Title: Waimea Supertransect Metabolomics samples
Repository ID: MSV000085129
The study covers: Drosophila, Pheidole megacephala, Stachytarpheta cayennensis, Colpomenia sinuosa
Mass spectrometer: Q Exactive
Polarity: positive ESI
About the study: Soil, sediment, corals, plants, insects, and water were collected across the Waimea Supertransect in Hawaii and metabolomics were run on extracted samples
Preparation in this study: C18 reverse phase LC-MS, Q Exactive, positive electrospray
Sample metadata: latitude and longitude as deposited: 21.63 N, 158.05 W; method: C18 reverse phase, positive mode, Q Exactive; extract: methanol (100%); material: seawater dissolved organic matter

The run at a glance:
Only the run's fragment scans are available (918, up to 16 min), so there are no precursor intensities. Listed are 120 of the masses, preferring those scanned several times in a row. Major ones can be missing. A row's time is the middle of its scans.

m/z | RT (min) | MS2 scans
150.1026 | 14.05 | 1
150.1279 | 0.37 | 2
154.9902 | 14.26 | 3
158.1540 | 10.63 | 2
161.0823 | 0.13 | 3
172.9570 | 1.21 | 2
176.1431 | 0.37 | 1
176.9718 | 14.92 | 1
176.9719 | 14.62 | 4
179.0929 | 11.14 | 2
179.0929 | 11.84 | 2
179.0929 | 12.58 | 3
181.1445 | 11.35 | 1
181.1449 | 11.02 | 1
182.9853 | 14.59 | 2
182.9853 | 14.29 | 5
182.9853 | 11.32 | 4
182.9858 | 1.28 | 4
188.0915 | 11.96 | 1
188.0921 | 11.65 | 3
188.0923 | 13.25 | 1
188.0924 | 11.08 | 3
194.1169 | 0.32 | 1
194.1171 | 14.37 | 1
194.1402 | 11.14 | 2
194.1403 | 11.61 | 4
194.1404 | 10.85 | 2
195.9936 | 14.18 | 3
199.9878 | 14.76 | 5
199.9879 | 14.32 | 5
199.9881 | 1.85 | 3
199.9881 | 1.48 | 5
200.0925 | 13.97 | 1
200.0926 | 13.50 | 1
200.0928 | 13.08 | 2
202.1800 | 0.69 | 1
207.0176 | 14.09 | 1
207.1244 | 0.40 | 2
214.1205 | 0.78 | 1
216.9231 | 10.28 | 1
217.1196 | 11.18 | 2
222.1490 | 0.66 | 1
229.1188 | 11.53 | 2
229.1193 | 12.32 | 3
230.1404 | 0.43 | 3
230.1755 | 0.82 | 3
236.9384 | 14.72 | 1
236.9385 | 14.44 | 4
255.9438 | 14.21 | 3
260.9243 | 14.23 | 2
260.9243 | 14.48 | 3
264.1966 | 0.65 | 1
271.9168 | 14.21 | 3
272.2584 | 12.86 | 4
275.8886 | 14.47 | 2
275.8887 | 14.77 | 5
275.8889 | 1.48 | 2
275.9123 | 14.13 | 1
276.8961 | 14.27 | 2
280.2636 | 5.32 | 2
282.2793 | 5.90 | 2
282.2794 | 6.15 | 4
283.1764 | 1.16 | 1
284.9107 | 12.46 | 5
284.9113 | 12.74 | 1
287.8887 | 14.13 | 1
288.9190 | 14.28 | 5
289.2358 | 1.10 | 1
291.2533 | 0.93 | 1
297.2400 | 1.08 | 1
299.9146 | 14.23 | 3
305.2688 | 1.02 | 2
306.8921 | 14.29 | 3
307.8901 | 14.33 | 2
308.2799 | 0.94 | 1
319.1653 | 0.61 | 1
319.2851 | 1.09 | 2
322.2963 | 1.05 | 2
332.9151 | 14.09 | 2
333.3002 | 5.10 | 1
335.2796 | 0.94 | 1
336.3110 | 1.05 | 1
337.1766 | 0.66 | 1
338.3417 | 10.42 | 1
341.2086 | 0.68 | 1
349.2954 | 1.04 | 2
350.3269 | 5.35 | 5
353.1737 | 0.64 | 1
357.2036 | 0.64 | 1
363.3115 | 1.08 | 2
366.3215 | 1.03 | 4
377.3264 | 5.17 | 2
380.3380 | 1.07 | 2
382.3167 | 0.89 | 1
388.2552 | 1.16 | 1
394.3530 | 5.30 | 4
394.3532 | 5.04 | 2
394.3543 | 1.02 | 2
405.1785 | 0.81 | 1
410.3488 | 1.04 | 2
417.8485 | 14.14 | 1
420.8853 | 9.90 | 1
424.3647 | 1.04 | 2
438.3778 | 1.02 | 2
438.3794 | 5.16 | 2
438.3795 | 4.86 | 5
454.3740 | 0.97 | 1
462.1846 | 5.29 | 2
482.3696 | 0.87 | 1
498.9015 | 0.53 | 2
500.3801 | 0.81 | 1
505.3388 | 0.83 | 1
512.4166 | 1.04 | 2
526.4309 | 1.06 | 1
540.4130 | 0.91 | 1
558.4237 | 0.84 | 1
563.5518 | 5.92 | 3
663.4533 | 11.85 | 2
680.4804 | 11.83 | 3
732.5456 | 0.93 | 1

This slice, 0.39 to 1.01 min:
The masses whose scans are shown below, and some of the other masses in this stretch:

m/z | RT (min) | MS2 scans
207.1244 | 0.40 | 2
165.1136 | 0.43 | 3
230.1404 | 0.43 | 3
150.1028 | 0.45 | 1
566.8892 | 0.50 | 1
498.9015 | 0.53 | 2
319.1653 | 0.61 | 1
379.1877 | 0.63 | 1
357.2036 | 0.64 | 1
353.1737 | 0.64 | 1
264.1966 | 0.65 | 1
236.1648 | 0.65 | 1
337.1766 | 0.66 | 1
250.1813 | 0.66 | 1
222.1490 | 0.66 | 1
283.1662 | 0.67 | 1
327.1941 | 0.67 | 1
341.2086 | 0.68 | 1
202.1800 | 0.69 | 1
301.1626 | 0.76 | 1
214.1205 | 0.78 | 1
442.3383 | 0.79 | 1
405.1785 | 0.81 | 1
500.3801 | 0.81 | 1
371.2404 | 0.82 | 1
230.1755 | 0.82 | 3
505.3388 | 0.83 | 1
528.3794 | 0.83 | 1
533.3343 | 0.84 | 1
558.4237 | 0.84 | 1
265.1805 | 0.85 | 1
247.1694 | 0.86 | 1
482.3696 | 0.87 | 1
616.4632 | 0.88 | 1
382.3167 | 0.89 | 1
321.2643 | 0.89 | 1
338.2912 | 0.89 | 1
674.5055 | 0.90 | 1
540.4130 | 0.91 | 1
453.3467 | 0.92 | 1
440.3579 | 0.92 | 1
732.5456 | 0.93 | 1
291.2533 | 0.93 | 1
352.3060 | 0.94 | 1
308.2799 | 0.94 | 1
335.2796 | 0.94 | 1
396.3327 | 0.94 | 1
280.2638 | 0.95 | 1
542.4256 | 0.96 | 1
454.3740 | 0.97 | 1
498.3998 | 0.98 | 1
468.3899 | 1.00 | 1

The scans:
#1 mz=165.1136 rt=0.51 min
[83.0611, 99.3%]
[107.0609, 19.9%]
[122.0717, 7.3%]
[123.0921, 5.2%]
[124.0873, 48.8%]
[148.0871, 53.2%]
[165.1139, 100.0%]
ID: Composition C8H13N4+; not identified further. Confidence 1.00.
Peak assignments: 83.0611 = C4H7N2+ (loss of C4H6N2) | 107.0609 = C6H7N2+ (loss of C2H6N2) | 122.0717 = C6H8N3+ (loss of C2H5N) | 123.0921 = C7H11N2+ (loss of CH2N2) | 124.0873 = C6H10N3+ (loss of C2H3N) | 148.0871 = C8H10N3+ (loss of NH3) | 165.1139 = precursor

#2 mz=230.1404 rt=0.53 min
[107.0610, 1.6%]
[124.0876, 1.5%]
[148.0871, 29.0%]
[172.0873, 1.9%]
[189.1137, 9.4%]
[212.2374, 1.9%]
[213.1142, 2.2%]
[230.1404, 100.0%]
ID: Ion formula probably C12H16N5+. Confidence 0.70.
Peak assignments: 107.0610 = C6H7N2+ | 124.0876 = C6H10N3+ | 148.0871 = C8H10N3+ (loss of C4H6N2) | 172.0873 = C10H10N3+ (loss of C2H6N2) | 189.1137 = C10H13N4+ (loss of C2H3N) | 213.1142 = C12H13N4+ (loss of NH3) | 230.1404 = precursor

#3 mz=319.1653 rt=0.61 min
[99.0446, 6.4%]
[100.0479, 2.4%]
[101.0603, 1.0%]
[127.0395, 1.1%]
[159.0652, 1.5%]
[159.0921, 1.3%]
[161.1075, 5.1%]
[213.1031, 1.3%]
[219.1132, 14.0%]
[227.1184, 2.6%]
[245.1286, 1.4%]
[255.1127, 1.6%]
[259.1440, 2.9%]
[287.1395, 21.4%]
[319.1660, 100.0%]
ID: C17H23N2O4+; most likely C17H22N2O4 as [M+H]+. No structure assigned. Confidence 0.81.
Peak assignments: 99.0446 = C5H7O2+ | 101.0603 = C5H9O2+ | 127.0395 = C6H7O3+ | 159.0652 = C7H11O4+ | 159.0921 = C10H11N2+ | 161.1075 = C10H13N2+ | 213.1031 = C13H13N2O+ | 219.1132 = C12H15N2O2+ | 227.1184 = C14H15N2O+ (loss of C3H8O3) | 245.1286 = C14H17N2O2+ (loss of C3H6O2) | 255.1127 = C15H15N2O2+ | 259.1440 = C15H19N2O2+ (loss of C2H4O2) | 287.1395 = C16H19N2O3+ (loss of CH4O) | 319.1660 = precursor

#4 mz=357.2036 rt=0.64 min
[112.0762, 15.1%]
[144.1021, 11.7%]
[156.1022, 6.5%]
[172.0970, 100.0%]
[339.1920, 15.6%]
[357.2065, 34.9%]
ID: Ion formula probably C20H30NaO4+. The call may need more than this one scan. Much of the strong signal is not assigned to this ion.

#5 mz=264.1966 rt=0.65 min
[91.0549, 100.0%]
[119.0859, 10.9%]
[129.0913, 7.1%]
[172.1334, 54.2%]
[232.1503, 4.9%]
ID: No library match. Formula candidates: C16H26NO2+, score 0.86. Under C16H26NO2+: assigned ions: 172.1334 C9H18NO2+, 129.0913 C7H13O2+, 119.0859 C9H11+, 91.0549 C7H7+.

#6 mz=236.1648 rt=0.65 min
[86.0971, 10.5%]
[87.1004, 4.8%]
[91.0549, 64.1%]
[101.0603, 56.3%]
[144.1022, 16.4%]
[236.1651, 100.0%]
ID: Composition C14H22NO2+; not identified further. Confidence 0.99.
Peak assignments: 86.0971 = C5H12N+ | 91.0549 = C7H7+ | 101.0603 = C5H9O2+ | 144.1022 = C7H14NO2+ (loss of C7H8) | 236.1651 = precursor
Structure candidates, most likely first: benzyl-(4-methoxy-4-oxobutyl)-dimethylazanium, COC(=O)CCC[N+](C)(C)Cc1ccccc1 as [M]+, p=0.24 | 5-(1-phenylpropan-2-ylamino)pentanoic acid, CC(Cc1ccccc1)NCCCCC(=O)O as [M+H]+, p=0.05 | none of these, p=0.71

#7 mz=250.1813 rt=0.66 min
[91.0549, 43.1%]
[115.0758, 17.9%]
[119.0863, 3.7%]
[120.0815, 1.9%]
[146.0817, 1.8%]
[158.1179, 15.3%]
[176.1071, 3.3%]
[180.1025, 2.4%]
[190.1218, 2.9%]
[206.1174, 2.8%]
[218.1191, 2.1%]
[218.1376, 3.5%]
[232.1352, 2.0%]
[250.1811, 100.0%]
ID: C15H24NO2+; most likely C15H24NO2 as [M]+. No structure assigned. Confidence 0.73.
Peak assignments: 91.0549 = C7H7+ | 115.0758 = C6H11O2+ | 119.0863 = C9H11+ | 120.0815 = C8H10N+ | 158.1179 = C8H16NO2+ (loss of C7H8) | 176.1071 = C11H14NO+ (loss of C4H10O) | 180.1025 = C10H14NO2+ (loss of C5H10) | 206.1174 = C12H16NO2+ (loss of C3H8) | 250.1811 = precursor
Structure candidates for C15H24NO2 [M]+, most likely first: COC(=O)CCCC[N+](C)(C)Cc1ccccc1 (in silico), p=0.08 | C[N+](C)(CCCCCC(=O)O)Cc1ccccc1 (in silico), p=0.03 | benzyl-dimethyl-(3-propanoyloxypropyl)azanium, CCC(=O)OCCC[N+](C)(C)Cc1ccccc1, p=0.03 | none of these, p=0.86

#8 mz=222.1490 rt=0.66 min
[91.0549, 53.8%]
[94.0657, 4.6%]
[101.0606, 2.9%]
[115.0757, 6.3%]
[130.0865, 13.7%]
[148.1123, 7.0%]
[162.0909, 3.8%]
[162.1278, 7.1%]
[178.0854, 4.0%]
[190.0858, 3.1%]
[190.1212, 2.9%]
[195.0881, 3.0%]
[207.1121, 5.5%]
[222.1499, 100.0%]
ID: Composition C13H20NO2+; not identified further. Confidence 0.99.
Peak assignments: 91.0549 = C7H7+ | 94.0657 = C6H8N+ | 101.0606 = C5H9O2+ | 115.0757 = C6H11O2+ | 130.0865 = C6H12NO2+ (loss of C7H8) | 148.1123 = C10H14N+ (loss of C3H6O2) | 162.1278 = C11H16N+ (loss of C2H4O2) | 222.1499 = precursor

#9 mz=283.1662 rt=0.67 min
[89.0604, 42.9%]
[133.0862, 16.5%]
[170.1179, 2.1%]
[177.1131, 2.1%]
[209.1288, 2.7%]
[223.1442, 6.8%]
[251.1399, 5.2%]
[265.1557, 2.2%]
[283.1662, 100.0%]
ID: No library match. Formula candidates: C14H23N2O4+, score 0.54; C12H28O5P+, score 0.45. Top candidate: [M+H]+ of C14H22N2O4. Under C14H23N2O4+: fragments: 265.1557 C14H21N2O3+, 251.1399 C13H19N2O3+, 223.1442 C12H19N2O2+, 209.1288 C11H17N2O2+, 170.1179 C9H16NO2+. Mass differences fit CH4O to 251.1399.

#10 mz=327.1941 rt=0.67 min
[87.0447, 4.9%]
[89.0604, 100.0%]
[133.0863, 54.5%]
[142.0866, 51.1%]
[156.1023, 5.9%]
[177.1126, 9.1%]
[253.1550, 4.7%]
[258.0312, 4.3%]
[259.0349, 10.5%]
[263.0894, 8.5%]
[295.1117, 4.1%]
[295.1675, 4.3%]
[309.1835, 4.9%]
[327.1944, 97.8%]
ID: Ion formula probably C14H32O6P+. The call may need more than this one scan. Confidence 0.52.
Peak assignments: 87.0447 = C4H7O2+ | 89.0604 = C4H9O2+ | 133.0863 = C6H13O3+ | 295.1675 = C13H28O5P+ (loss of CH4O) | 309.1835 = C14H30O5P+ (loss of H2O) | 327.1944 = precursor

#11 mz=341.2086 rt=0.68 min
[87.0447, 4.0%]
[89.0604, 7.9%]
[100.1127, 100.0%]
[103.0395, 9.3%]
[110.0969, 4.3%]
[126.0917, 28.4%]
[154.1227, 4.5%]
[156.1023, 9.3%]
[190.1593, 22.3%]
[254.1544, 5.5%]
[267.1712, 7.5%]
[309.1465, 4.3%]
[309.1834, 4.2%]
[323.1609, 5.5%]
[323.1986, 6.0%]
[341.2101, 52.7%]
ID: Ion formula probably C17H29N2O5+. Confidence 0.60.
Peak assignments: 87.0447 = C4H7O2+ | 100.1127 = C6H14N+ | 103.0395 = C4H7O3+ | 110.0969 = C7H12N+ | 126.0917 = C7H12NO+ | 154.1227 = C9H16NO+ | 156.1023 = C8H14NO2+ | 190.1593 = C13H20N+ | 267.1712 = C14H23N2O3+ (loss of C3H6O2) | 309.1834 = C16H25N2O4+ (loss of CH4O) | 323.1986 = C17H27N2O4+ (loss of H2O) | 341.2101 = precursor

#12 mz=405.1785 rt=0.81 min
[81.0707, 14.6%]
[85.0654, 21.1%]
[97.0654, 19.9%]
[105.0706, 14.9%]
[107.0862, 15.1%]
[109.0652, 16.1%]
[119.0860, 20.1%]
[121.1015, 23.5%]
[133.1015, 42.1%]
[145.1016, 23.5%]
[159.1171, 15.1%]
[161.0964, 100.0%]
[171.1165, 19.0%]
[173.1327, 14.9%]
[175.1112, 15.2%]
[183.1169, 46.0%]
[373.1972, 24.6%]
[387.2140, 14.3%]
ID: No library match. No formula scored well. By mass alone: 159.1171 C12H15+, 145.1016 C11H13+, 133.1015 C10H13+, 121.1015 C9H13+, 119.0860 C9H11+, 107.0862 C8H11+, 105.0706 C8H9+, 81.0707 C6H9+.

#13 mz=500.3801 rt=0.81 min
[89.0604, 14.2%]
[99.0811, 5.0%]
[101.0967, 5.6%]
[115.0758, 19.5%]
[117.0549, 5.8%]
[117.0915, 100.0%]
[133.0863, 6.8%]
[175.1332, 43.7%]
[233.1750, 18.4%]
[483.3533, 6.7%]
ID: PPG (8), CC(O)COC(C)COC(C)COC(C)COC(C)COC(C)COC(C)COC(C)CO or a close isomer (C24H50O9, [M+NH4]+). Confidence 0.93. Likely class: Organooxygen compounds.
Peak assignments: 89.0604 = C4H9O2+ | 99.0811 = C6H11O+ | 101.0967 = C6H13O+ | 115.0758 = C6H11O2+ | 117.0549 = C5H9O3+ | 117.0915 = C6H13O2+ | 133.0863 = C6H13O3+ | 175.1332 = C9H19O3+ | 233.1750 = C12H25O4+ | 483.3533 = C24H51O9+ (loss of NH3)
Structure candidates for C24H50O9 [M+NH4]+, most likely first: PPG (8), CC(O)COC(C)COC(C)COC(C)COC(C)COC(C)COC(C)COC(C)CO, p=0.38 | OCCCOCCCOCCCOCCCOCCCOCCCOCCCOCCCO, p=0.05 | CC(O)COC(C)COC(C)COC(C)COCC(C)OCC(C)OCC(C)OCC(C)O, p=0.04 | none of these, p=0.53

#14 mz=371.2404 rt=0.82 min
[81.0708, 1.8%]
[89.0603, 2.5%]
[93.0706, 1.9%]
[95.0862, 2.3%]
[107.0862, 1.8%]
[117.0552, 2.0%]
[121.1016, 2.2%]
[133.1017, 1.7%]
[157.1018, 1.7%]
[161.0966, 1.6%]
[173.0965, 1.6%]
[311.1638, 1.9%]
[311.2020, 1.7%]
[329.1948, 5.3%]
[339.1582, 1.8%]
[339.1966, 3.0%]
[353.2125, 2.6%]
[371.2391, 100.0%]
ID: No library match. No formula scored well. Mass differences fit C3H6 to 329.1948. By mass alone: 157.1018 C12H13+, 133.1017 C10H13+, 121.1016 C9H13+, 117.0552 C5H9O3+, 107.0862 C8H11+, 95.0862 C7H11+, 93.0706 C7H9+, 89.0603 C4H9O2+, 81.0708 C6H9+. Possible markers: 89.0603 (polyethylene glycol unit).

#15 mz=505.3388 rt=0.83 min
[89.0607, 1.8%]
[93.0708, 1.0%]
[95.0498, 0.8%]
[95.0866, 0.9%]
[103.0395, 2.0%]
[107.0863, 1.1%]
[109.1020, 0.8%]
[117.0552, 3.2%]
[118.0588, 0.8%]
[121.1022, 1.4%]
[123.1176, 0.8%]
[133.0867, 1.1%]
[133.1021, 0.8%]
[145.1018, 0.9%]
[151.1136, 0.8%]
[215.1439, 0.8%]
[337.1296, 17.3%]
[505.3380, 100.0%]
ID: Comes out with scan 13, and together they fit one molecule, C24H50O9, as [M+NH4]+ there and [M+Na]+ here. The ion is then C24H50NaO9+.

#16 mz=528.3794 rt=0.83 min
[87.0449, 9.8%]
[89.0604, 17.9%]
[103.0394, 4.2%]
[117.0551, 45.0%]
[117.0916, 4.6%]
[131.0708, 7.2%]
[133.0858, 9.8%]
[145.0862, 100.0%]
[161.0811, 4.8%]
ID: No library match. Formula candidates: C31H50N3O4+, score 0.09. By mass alone: 117.0551 C5H9O3+, 89.0604 C4H9O2+, 87.0449 C4H7O2+. Possible markers: 89.0604 (polyethylene glycol unit).

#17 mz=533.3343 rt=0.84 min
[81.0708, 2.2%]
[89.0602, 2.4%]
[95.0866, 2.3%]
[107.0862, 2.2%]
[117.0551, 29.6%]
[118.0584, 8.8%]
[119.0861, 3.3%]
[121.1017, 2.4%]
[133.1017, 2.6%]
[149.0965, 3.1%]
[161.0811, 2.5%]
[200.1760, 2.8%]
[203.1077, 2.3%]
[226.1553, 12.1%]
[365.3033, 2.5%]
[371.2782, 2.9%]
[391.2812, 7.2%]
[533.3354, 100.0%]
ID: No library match. No formula scored well. By mass alone: 133.1017 C10H13+, 121.1017 C9H13+, 119.0861 C9H11+, 117.0551 C5H9O3+, 107.0862 C8H11+, 95.0866 C7H11+, 89.0602 C4H9O2+, 81.0708 C6H9+.

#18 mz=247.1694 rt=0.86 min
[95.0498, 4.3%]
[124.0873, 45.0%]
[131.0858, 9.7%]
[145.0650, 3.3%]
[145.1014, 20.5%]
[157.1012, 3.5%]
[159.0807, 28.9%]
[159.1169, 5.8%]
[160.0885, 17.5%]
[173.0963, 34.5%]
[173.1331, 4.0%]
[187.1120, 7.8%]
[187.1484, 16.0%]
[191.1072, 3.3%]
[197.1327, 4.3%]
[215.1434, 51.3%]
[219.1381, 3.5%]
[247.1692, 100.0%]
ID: Composition C16H23O2+; not identified further. Confidence 0.99.
Peak assignments: 95.0498 = C6H7O+ | 131.0858 = C10H11+ | 145.0650 = C10H9O+ | 145.1014 = C11H13+ | 157.1012 = C12H13+ (loss of C4H10O2) | 159.0807 = C11H11O+ (loss of C5H12O) | 159.1169 = C12H15+ (loss of C4H8O2) | 160.0885 = C11H12O+• | 173.0963 = C12H13O+ (loss of C4H10O) | 173.1331 = C13H17+ (loss of C3H6O2) | 187.1120 = C13H15O+ (loss of C3H8O) | 187.1484 = C14H19+ (loss of C2H4O2) | 191.1072 = C12H15O2+ (loss of C4H8) | 197.1327 = C15H17+ | 215.1434 = C15H19O+ (loss of CH4O) | 219.1381 = C14H19O2+ (loss of C2H4) | 247.1692 = precursor

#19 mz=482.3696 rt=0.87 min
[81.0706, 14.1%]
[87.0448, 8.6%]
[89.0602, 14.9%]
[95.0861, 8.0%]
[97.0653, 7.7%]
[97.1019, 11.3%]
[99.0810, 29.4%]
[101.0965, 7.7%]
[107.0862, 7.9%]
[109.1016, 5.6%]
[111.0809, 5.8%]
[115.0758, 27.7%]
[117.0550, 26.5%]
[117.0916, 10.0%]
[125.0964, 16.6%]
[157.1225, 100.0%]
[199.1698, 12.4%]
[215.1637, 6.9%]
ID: C24H52NO8+; most likely C24H48O8 as [M+NH4]+. No structure assigned. Confidence 0.90.
Peak assignments: 81.0706 = C6H9+ | 87.0448 = C4H7O2+ | 89.0602 = C4H9O2+ | 95.0861 = C7H11+ | 97.0653 = C6H9O+ | 97.1019 = C7H13+ | 99.0810 = C6H11O+ | 101.0965 = C6H13O+ | 107.0862 = C8H11+ | 109.1016 = C8H13+ | 111.0809 = C7H11O+ | 115.0758 = C6H11O2+ | 117.0550 = C5H9O3+ | 117.0916 = C6H13O2+ | 125.0964 = C8H13O+ | 157.1225 = C9H17O2+ | 199.1698 = C12H23O2+

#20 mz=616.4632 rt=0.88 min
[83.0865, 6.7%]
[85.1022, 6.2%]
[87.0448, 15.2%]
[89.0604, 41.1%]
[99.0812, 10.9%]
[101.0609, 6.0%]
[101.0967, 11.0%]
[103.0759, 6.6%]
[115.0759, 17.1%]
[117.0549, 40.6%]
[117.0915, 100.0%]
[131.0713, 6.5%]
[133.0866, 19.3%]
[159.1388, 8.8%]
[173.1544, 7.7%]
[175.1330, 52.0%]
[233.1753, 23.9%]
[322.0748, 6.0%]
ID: Likely PPG (10), CC(O)COC(C)COC(C)COC(C)COC(C)COC(C)COC(C)COC(C)COC(C)COC(C)CO or a close isomer (C30H62O11, [M+NH4]+). Confidence 0.86.
Peak assignments: 83.0865 = C6H11+ | 85.1022 = C6H13+ | 87.0448 = C4H7O2+ | 89.0604 = C4H9O2+ | 99.0812 = C6H11O+ | 101.0609 = C5H9O2+ | 101.0967 = C6H13O+ | 103.0759 = C5H11O2+ | 115.0759 = C6H11O2+ | 117.0549 = C5H9O3+ | 117.0915 = C6H13O2+ | 131.0713 = C6H11O3+ | 133.0866 = C6H13O3+ | 159.1388 = C9H19O2+ | 173.1544 = C10H21O2+ | 175.1330 = C9H19O3+ | 233.1753 = C12H25O4+
Structure candidates for C30H62O11 [M+NH4]+, most likely first: PPG (10), CC(O)COC(C)COC(C)COC(C)COC(C)COC(C)COC(C)COC(C)COC(C)COC(C)CO, p=0.23 | CC(O)COC(C)COC(C)COC(C)COC(C)COCC(C)OCC(C)OCC(C)OCC(C)OCC(C)O, p=0.05 | none of these, p=0.72

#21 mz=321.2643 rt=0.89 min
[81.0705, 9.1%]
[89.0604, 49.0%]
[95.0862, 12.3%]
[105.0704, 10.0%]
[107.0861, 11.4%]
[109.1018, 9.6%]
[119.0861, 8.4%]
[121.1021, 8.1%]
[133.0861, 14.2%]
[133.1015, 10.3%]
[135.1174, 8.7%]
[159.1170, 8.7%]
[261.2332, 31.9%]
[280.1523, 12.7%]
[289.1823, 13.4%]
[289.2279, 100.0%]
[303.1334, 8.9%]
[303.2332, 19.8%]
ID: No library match. No formula scored well. By mass alone: 121.1021 C9H13+, 119.0861 C9H11+, 109.1018 C8H13+, 107.0861 C8H11+, 105.0704 C8H9+, 95.0862 C7H11+, 89.0604 C4H9O2+, 81.0705 C6H9+. Possible markers: 89.0604 (polyethylene glycol unit).

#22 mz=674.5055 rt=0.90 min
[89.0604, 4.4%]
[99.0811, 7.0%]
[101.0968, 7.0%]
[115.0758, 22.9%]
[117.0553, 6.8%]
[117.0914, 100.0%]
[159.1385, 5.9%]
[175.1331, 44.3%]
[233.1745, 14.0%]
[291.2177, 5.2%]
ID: [M+NH4]+ of C33H68O12, probably PPG (11), CC(O)COC(C)COC(C)COC(C)COC(C)COC(C)COC(C)COC(C)COC(C)COC(C)COC(C)CO. Confidence 0.70. Likely class: Organooxygen compounds.
Peak assignments: 89.0604 = C4H9O2+ (*COC(C)CO) | 99.0811 = C6H11O+ | 101.0968 = C6H13O+ | 115.0758 = C6H11O2+ | 117.0553 = C5H9O3+ | 117.0914 = C6H13O2+ | 159.1385 = C9H19O2+ | 175.1331 = C9H19O3+ | 233.1745 = C12H25O4+ | 291.2177 = C15H31O5+
Structure candidates for C33H68O12 [M+NH4]+, most likely first: PPG (11), CC(O)COC(C)COC(C)COC(C)COC(C)COC(C)COC(C)COC(C)COC(C)COC(C)COC(C)CO, p=0.70 | none of these, p=0.30

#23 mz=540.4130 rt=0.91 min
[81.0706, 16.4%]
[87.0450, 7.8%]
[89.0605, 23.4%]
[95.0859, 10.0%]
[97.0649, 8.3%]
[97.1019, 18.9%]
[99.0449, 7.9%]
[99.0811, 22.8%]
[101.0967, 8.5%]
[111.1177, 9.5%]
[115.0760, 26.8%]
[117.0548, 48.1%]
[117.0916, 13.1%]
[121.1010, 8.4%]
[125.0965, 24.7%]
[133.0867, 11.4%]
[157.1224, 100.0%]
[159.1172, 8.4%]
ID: C27H58NO9+; most likely C27H54O9 as [M+NH4]+. No structure assigned. A better scan would help confirm this. Confidence 0.85.
Peak assignments: 81.0706 = C6H9+ | 87.0450 = C4H7O2+ | 89.0605 = C4H9O2+ | 95.0859 = C7H11+ | 97.0649 = C6H9O+ | 97.1019 = C7H13+ | 99.0449 = C5H7O2+ | 99.0811 = C6H11O+ | 101.0967 = C6H13O+ | 111.1177 = C8H15+ | 115.0760 = C6H11O2+ | 117.0548 = C5H9O3+ | 117.0916 = C6H13O2+ | 121.1010 = C9H13+ | 125.0965 = C8H13O+ | 133.0867 = C6H13O3+ | 157.1224 = C9H17O2+ | 159.1172 = C12H15+
Structure candidates for C27H54O9 [M+NH4]+, most likely first: C=CCOCC(C)OCC(C)OCC(C)OCC(C)OCC(C)OCC(C)OCC(C)OCC(C)O (in silico), p=0.17 | none of these, p=0.83

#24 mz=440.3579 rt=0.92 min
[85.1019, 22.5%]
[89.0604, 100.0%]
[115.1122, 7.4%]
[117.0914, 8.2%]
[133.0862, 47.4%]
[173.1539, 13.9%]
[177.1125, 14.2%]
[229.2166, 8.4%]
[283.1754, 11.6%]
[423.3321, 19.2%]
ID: [M+NH4]+ of C22H46O7; a weak lead is CCCCCCCCCCOCCOCCOCCOCCOCCOCCO or something close to it. Confidence 0.51.
Peak assignments: 85.1019 = C6H13+ | 89.0604 = C4H9O2+ | 115.1122 = C7H15O+ | 117.0914 = C6H13O2+ | 133.0862 = C6H13O3+ | 173.1539 = C10H21O2+ | 177.1125 = C8H17O4+ | 229.2166 = C14H29O2+ | 283.1754 = C12H27O7+ | 423.3321 = C22H47O7+ (loss of NH3)
Structure candidates for C22H46O7 [M+NH4]+, most likely first: CCCCCCCCCCOCCOCCOCCOCCOCCOCCO, p=0.27 | CC(C)CCCCCCCOCCOCCOCCOCCOCCOCCO, p=0.06 | none of these, p=0.67

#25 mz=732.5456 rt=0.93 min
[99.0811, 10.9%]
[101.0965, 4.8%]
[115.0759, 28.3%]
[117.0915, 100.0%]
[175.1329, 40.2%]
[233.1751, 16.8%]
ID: PPG (12), CC(O)COC(C)COC(C)COC(C)COC(C)COC(C)COC(C)COC(C)COC(C)COC(C)COC(C)COC(C)CO or a close isomer (C36H74O13, [M+NH4]+). Confidence 0.95. Likely class: Organooxygen compounds.
Peak assignments: 99.0811 = C6H11O+ | 101.0965 = C6H13O+ | 115.0759 = C6H11O2+ | 117.0915 = C6H13O2+ | 175.1329 = C9H19O3+ | 233.1751 = C12H25O4+
Structure candidates for C36H74O13 [M+NH4]+, most likely first: PPG (12), CC(O)COC(C)COC(C)COC(C)COC(C)COC(C)COC(C)COC(C)COC(C)COC(C)COC(C)COC(C)CO, p=0.45 | none of these, p=0.55

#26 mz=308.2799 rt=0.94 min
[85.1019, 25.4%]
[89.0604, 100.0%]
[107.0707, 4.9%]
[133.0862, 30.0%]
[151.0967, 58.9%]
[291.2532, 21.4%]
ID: [M+NH4]+ of C16H34O4; a weak lead is 2-[2-(2-decoxyethoxy)ethoxy]ethanol, CCCCCCCCCCOCCOCCOCCO or something close to it. Confidence 0.56.
Peak assignments: 85.1019 = C6H13+ | 107.0707 = C4H11O3+ | 151.0967 = C6H15O4+ | 291.2532 = C16H35O4+ (loss of NH3)

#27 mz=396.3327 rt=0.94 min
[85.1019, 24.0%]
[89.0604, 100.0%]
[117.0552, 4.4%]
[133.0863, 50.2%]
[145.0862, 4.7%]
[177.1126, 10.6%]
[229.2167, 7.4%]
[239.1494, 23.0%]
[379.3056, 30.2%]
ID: [M+NH4]+ of C20H42O6; a weak lead is 2-[2-[2-[2-(2-decoxyethoxy)ethoxy]ethoxy]ethoxy]ethanol, CCCCCCCCCCOCCOCCOCCOCCOCCO or something close to it. Confidence 0.51.
Peak assignments: 85.1019 = C6H13+ | 89.0604 = C4H9O2+ | 117.0552 = C5H9O3+ | 133.0863 = C6H13O3+ | 145.0862 = C7H13O3+ | 177.1126 = C8H17O4+ | 239.1494 = C10H23O6+ | 379.3056 = C20H43O6+ (loss of NH3)

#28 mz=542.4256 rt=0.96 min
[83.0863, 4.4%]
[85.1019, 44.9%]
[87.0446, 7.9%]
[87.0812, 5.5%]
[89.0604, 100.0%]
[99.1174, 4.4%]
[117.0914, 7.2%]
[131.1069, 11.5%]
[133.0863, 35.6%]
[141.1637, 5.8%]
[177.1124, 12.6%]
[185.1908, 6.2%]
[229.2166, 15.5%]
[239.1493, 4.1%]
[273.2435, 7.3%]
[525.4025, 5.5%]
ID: [M+NH4]+ of C27H56O9; a weak lead is CCCCCCCCCCCOCCOCCOCCOCCOCCOCCOCCOCCO or something close to it. Confidence 0.50. Likely class: Organooxygen compounds.
Peak assignments: 83.0863 = C6H11+ | 85.1019 = C6H13+ | 87.0446 = C4H7O2+ | 87.0812 = C5H11O+ | 89.0604 = C4H9O2+ | 99.1174 = C7H15+ | 117.0914 = C6H13O2+ | 131.1069 = C7H15O2+ | 133.0863 = C6H13O3+ | 141.1637 = C10H21+ | 177.1124 = C8H17O4+ | 185.1908 = C12H25O+ | 229.2166 = C14H29O2+ | 239.1493 = C10H23O6+ | 273.2435 = C16H33O3+ | 525.4025 = C27H57O9+ (loss of NH3)

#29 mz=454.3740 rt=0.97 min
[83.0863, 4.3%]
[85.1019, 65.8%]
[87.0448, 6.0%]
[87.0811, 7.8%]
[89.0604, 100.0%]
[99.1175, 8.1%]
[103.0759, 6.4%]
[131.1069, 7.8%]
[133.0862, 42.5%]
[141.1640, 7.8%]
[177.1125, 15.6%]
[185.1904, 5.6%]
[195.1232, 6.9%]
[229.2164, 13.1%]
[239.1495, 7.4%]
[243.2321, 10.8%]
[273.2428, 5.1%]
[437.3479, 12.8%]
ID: [M+NH4]+ of C23H48O7; a weak lead is CCCCCCCCCCCOCCOCCOCCOCCOCCOCCO or something close to it. Confidence 0.51. Likely class: Organooxygen compounds.
Peak assignments: 83.0863 = C6H11+ | 85.1019 = C6H13+ | 87.0448 = C4H7O2+ | 87.0811 = C5H11O+ | 89.0604 = C4H9O2+ | 99.1175 = C7H15+ | 103.0759 = C5H11O2+ | 131.1069 = C7H15O2+ | 133.0862 = C6H13O3+ | 141.1640 = C10H21+ | 177.1125 = C8H17O4+ | 185.1904 = C12H25O+ | 195.1232 = C8H19O5+ | 229.2164 = C14H29O2+ | 239.1495 = C10H23O6+ | 243.2321 = C15H31O2+ | 437.3479 = C23H49O7+ (loss of NH3)

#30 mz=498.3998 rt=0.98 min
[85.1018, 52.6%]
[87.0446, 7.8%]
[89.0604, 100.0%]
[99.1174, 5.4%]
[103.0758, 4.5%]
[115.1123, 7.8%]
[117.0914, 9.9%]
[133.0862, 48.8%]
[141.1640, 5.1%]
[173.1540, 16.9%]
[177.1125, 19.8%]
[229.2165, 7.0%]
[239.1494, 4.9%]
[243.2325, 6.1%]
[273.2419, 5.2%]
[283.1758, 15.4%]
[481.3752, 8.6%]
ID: [M+NH4]+ of C25H52O8; a weak lead is CCCCCCCCCCCOCCOCCOCCOCCOCCOCCOCCO or something close to it. Confidence 0.50. Likely class: Organooxygen compounds.
Peak assignments: 85.1018 = C6H13+ | 87.0446 = C4H7O2+ | 89.0604 = C4H9O2+ | 99.1174 = C7H15+ | 103.0758 = C5H11O2+ | 115.1123 = C7H15O+ | 117.0914 = C6H13O2+ | 133.0862 = C6H13O3+ | 141.1640 = C10H21+ | 173.1540 = C10H21O2+ | 177.1125 = C8H17O4+ | 229.2165 = C14H29O2+ | 239.1494 = C10H23O6+ | 243.2325 = C15H31O2+ | 283.1758 = C12H27O7+ | 481.3752 = C25H53O8+ (loss of NH3)

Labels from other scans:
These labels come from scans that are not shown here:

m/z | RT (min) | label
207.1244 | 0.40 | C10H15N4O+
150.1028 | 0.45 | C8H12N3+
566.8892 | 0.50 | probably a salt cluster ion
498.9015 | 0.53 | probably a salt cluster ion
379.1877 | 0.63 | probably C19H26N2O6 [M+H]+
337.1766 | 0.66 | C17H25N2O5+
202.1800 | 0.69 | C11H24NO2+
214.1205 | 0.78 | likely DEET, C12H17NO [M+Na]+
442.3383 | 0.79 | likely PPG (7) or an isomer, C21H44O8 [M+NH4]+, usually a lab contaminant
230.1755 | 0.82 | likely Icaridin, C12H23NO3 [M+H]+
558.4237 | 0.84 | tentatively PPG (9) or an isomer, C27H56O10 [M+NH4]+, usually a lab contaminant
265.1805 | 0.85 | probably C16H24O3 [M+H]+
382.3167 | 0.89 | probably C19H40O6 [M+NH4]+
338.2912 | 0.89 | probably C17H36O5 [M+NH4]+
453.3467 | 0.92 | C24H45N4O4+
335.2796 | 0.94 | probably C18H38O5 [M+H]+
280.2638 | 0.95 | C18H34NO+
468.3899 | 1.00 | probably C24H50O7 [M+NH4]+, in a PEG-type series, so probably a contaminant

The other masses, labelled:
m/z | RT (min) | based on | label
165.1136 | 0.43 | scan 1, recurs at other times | C8H13N4+ (perhaps background, or a peak's tail)
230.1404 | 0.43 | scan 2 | tentatively C12H16N5+
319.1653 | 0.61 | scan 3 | probably C17H22N2O4 [M+H]+
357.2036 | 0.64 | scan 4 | tentatively C20H30NaO4+ (the spectrum may be mixed)
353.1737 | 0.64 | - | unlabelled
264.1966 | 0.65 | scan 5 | unlabelled
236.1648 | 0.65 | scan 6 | C14H22NO2+
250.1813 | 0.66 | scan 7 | probably C15H24NO2 [M]+
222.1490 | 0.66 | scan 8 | C13H20NO2+
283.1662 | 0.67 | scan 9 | unlabelled
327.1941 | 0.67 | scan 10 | tentatively C14H32O6P+
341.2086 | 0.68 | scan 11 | tentatively C17H29N2O5+
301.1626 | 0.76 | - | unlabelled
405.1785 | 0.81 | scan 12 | unlabelled
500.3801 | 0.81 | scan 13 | PPG (8) or an isomer, C24H50O9 [M+NH4]+, usually a lab contaminant
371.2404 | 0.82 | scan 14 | unlabelled
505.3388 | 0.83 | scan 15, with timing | probably [M+Na]+ of the molecule that gives 500.3801 (PPG (8) or an isomer), usually a lab contaminant
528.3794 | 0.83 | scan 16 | unlabelled
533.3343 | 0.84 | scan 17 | unlabelled
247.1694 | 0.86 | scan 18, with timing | probably [M+H-H2O]+ of the molecule that gives 265.1805 (C16H24O3)
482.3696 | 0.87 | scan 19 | probably C24H48O8 [M+NH4]+
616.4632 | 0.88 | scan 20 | likely PPG (10) or an isomer, C30H62O11 [M+NH4]+, usually a lab contaminant
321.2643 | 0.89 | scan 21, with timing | probably [M+H]+ of the molecule that gives 338.2912 (C17H36O5)
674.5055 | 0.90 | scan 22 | likely PPG (11), C33H68O12 [M+NH4]+, usually a lab contaminant
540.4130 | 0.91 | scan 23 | probably C27H54O9 [M+NH4]+
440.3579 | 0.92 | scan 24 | tentatively CCCCCCCCCCOCCOCCOCCOCCOCCOCCO or an isomer, C22H46O7 [M+NH4]+, usually a lab contaminant
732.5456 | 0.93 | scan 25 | PPG (12) or an isomer, C36H74O13 [M+NH4]+, usually a lab contaminant
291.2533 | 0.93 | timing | probably [M+H]+ of the molecule that gives 308.2799 (tentatively 2-[2-(2-decoxyethoxy)ethoxy]ethanol or an isomer), usually a lab contaminant
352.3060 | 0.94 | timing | probably [M+NH4]+ of the molecule that gives 335.2796 (C18H38O5)
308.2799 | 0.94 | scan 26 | tentatively 2-[2-(2-decoxyethoxy)ethoxy]ethanol or an isomer, C16H34O4 [M+NH4]+, usually a lab contaminant
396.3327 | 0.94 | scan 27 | tentatively 2-[2-[2-[2-(2-decoxyethoxy)ethoxy]ethoxy]ethoxy]ethanol or an isomer, C20H42O6 [M+NH4]+, usually a lab contaminant
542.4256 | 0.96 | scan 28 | tentatively CCCCCCCCCCCOCCOCCOCCOCCOCCOCCOCCOCCO or an isomer, C27H56O9 [M+NH4]+, usually a lab contaminant
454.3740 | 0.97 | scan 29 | tentatively CCCCCCCCCCCOCCOCCOCCOCCOCCOCCO or an isomer, C23H48O7 [M+NH4]+, usually a lab contaminant
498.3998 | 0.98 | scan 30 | tentatively CCCCCCCCCCCOCCOCCOCCOCCOCCOCCOCCO or an isomer, C25H52O8 [M+NH4]+, usually a lab contaminant

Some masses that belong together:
- At 0.81 min, 2 masses probably come from one molecule, PPG (8) or an isomer (C24H50O9), usually a lab contaminant: 500.3801 [M+NH4]+ and 505.3388 [M+Na]+.
- At 0.85 min, 2 masses probably come from one molecule, C16H24O3: 265.1805 [M+H]+ and 247.1694 [M+H-H2O]+.
- At 0.89 min, 2 masses probably come from one molecule, C17H36O5: 338.2912 [M+NH4]+ and 321.2643 [M+H]+.
- At 0.94 min, 2 masses probably come from one molecule, tentatively 2-[2-(2-decoxyethoxy)ethoxy]ethanol or an isomer (C16H34O4), usually a lab contaminant: 308.2799 [M+NH4]+ and 291.2533 [M+H]+.
- At 0.94 min, 2 masses probably come from one molecule, C18H38O5: 335.2796 [M+H]+ and 352.3060 [M+NH4]+.